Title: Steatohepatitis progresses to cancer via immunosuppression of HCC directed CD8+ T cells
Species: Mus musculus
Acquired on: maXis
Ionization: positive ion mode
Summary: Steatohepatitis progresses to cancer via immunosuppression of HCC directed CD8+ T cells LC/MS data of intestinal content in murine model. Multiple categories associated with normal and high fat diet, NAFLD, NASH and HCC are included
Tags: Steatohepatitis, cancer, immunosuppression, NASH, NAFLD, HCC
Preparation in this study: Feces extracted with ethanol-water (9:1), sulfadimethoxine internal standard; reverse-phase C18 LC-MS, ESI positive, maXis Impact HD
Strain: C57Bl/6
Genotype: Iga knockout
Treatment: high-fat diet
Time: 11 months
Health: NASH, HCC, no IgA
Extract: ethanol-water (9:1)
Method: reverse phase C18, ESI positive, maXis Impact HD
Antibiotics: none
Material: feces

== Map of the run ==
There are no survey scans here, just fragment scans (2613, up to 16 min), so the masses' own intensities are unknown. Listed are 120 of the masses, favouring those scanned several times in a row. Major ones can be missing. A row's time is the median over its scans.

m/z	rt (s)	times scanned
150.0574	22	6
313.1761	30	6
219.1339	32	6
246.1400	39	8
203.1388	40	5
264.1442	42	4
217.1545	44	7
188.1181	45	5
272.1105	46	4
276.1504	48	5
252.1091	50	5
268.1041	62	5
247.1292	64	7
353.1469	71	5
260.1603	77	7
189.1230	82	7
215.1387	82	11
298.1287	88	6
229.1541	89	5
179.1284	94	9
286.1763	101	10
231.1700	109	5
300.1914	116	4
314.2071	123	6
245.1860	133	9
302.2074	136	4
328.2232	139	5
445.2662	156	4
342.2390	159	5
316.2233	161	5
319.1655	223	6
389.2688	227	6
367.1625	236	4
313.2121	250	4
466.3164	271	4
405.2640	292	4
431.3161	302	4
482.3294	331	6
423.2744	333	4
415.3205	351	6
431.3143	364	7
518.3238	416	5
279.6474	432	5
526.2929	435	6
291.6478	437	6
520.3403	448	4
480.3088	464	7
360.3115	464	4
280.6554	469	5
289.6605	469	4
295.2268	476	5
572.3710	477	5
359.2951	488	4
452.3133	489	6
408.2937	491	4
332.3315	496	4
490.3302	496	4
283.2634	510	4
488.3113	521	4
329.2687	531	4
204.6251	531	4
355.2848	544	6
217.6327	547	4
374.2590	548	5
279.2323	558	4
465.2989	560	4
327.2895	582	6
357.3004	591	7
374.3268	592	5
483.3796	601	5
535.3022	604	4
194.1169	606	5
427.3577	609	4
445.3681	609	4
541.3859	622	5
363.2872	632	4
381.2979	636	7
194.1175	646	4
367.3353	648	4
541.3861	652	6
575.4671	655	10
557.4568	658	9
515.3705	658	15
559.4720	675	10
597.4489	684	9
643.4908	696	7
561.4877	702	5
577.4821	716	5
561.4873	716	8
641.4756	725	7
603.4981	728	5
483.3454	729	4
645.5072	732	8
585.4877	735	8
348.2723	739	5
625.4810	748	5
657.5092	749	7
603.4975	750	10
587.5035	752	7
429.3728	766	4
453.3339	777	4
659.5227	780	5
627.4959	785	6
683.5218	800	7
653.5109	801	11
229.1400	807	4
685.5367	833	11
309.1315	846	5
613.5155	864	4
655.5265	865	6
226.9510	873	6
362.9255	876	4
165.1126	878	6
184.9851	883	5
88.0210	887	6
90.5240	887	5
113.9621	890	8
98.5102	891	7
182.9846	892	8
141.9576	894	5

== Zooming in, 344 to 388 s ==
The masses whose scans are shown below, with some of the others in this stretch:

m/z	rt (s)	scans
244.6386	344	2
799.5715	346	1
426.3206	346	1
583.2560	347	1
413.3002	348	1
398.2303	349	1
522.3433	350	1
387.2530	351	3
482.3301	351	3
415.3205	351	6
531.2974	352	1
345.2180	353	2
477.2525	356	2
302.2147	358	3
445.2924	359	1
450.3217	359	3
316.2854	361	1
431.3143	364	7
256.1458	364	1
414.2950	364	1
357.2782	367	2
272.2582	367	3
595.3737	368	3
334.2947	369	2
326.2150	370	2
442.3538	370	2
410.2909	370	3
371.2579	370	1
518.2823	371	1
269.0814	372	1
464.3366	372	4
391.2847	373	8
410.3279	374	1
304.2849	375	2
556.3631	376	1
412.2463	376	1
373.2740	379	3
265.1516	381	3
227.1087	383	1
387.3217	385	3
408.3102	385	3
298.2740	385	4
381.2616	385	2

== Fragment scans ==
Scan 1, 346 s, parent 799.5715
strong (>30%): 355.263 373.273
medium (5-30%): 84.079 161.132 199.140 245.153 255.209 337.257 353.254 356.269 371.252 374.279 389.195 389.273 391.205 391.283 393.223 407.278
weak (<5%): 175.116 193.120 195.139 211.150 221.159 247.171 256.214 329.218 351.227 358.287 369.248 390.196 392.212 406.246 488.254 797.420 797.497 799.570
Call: Tentative composition C48H79O9+.

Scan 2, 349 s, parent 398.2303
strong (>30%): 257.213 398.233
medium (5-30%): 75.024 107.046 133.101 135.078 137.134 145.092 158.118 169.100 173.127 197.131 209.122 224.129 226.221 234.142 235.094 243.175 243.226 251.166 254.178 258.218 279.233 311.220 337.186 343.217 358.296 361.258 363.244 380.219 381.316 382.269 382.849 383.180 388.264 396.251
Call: Low-mass fragments fit 169.100 C13H13+, 133.101 C10H13+.

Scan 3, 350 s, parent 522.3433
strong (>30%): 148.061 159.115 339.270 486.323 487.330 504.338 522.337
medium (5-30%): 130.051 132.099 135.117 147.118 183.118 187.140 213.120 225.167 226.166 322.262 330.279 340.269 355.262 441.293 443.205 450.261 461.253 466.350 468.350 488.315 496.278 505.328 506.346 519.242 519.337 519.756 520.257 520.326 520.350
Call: Ion formula C29H48NO7+; adduct and structure open.

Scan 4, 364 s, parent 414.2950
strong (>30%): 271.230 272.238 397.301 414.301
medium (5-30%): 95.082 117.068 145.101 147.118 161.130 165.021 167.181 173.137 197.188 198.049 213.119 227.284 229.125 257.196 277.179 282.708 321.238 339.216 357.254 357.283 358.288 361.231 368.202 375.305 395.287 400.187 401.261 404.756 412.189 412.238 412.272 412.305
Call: Low-mass fragments fit 145.101 C11H13+.

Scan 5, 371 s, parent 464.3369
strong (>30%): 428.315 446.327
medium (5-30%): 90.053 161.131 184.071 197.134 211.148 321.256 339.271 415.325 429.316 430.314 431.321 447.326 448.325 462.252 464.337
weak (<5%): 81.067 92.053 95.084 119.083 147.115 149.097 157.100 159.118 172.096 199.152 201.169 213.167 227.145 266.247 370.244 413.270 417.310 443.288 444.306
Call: Ion formula C27H46NO5+; adduct and structure open. A better scan would help confirm this.

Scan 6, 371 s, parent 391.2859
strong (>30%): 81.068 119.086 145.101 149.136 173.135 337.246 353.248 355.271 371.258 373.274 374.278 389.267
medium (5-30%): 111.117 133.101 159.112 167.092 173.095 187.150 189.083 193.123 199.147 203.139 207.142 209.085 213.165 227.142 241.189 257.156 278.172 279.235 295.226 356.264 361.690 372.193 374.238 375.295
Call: Ion formula C24H39O4+; adduct and structure open. A better scan would help confirm this.

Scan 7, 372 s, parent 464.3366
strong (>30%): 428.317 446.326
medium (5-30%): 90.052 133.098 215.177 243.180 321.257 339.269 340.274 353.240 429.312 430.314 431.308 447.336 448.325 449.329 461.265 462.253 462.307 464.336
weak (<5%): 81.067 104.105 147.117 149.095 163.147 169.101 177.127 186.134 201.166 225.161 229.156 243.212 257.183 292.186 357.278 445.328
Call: Ion C27H46NO5+, likely [M+H]+ of C27H45NO5; structure open.

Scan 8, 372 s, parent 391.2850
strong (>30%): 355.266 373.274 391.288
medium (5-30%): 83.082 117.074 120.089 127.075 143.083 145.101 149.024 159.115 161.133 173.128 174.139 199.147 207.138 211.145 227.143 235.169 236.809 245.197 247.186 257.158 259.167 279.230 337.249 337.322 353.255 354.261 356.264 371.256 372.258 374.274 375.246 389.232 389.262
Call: Ion formula C24H39O4+; adduct and structure open.

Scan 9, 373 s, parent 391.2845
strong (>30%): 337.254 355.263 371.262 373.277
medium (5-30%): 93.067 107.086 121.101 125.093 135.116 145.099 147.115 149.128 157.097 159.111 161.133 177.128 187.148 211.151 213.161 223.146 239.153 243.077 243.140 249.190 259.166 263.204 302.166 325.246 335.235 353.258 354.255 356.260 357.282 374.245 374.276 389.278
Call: Ion formula C24H39O4+; adduct and structure open.

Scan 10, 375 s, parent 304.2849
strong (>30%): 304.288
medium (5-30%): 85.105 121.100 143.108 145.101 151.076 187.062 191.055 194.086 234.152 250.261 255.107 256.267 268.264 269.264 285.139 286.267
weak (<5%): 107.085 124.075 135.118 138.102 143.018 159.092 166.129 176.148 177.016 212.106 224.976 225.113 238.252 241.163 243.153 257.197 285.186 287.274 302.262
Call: Unknown.

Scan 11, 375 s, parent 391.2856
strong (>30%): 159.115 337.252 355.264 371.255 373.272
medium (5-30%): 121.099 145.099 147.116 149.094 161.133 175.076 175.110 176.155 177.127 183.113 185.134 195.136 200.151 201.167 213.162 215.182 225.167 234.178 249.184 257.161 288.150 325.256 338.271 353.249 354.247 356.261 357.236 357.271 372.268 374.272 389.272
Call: Ion formula C24H39O4+; adduct and structure open.

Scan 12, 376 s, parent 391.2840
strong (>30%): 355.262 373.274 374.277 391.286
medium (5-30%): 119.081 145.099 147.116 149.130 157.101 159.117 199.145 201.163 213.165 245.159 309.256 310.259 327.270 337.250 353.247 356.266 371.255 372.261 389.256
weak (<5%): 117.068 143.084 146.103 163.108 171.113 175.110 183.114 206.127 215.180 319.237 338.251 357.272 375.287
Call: Ion formula C24H39O4+; adduct and structure open. A better scan would help confirm this.

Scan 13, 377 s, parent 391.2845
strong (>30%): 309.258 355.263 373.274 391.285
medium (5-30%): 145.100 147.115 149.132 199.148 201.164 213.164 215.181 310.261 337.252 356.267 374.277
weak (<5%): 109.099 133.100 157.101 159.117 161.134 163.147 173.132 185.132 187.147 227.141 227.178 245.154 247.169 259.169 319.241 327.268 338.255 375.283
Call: Ion formula C24H39O4+; adduct and structure open. A better scan would help confirm this.

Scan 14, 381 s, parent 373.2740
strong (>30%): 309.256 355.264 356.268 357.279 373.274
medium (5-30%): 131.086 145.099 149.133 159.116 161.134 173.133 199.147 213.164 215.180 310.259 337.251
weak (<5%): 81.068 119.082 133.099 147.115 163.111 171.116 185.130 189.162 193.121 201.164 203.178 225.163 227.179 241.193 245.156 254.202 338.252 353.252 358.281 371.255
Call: Mass differences fit 2 H2O to 337.251, CH2O2 + H2O to 309.256. Low-mass fragments fit 159.116 C12H15+.

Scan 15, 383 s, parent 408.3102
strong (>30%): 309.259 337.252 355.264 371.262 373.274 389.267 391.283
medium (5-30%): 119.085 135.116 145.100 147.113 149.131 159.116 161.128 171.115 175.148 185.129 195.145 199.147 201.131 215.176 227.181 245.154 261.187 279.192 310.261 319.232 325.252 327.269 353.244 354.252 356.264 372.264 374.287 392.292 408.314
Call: Ion formula C24H42NO4+; adduct and structure open. A better scan would help confirm this.

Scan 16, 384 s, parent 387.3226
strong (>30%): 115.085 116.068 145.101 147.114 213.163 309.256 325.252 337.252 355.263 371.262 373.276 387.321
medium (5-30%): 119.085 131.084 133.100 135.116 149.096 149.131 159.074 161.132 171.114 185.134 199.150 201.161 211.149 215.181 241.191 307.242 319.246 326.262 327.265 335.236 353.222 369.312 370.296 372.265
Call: Tentative composition C21H43N2O4+. A better scan would help confirm this. Some main peaks are unassigned, so the spectrum may be mixed.

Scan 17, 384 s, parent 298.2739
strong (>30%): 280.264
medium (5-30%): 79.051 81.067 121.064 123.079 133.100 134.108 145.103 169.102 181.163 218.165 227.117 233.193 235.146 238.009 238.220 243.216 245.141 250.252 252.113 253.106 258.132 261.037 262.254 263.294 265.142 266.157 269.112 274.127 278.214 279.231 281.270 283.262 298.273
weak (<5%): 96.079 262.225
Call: Ion formula C18H36NO2+; adduct and structure open.

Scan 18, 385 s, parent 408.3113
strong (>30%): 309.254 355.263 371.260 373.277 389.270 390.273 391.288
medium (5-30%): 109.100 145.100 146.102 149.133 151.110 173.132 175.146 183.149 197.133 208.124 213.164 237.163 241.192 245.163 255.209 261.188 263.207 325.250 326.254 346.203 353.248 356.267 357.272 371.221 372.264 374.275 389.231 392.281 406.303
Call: Tentative composition C24H42NO4+.

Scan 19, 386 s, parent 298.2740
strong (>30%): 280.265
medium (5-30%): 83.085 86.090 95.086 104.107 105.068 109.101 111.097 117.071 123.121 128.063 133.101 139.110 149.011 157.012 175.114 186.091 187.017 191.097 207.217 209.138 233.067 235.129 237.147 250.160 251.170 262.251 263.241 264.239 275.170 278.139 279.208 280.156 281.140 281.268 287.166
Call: Ion formula C18H36NO2+; adduct and structure open.

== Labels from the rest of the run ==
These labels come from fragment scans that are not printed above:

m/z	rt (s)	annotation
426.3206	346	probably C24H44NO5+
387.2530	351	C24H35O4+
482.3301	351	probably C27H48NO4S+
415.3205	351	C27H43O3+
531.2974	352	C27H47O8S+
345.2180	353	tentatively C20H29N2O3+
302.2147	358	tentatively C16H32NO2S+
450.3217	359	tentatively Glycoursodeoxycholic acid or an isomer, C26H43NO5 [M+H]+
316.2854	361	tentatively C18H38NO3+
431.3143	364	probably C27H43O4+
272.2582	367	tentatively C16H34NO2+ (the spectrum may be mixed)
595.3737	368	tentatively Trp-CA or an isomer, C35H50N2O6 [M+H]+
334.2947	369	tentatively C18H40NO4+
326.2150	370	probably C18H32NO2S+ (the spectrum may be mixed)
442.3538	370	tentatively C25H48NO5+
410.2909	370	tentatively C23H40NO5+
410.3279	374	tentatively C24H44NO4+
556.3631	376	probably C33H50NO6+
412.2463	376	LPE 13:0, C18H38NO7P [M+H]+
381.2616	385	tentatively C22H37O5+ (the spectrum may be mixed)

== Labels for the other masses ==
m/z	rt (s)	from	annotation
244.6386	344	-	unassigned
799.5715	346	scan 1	tentatively C48H79O9+
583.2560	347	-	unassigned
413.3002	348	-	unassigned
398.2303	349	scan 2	unassigned
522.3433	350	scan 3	probably C29H48NO7+
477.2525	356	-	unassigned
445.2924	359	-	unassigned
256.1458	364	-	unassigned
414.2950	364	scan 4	unassigned
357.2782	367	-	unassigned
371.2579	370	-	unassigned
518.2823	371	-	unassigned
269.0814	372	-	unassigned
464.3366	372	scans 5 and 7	probably C27H45NO5 [M+H]+
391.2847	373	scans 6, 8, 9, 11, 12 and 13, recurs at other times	probably C24H39O4+ (perhaps background, or a peak's tail)
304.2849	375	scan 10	unassigned
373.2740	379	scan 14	unassigned
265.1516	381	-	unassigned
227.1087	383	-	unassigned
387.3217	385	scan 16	tentatively C21H43N2O4+ (the spectrum may be mixed)
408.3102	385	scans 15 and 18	probably C24H42NO4+
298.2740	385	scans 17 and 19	probably C18H36NO2+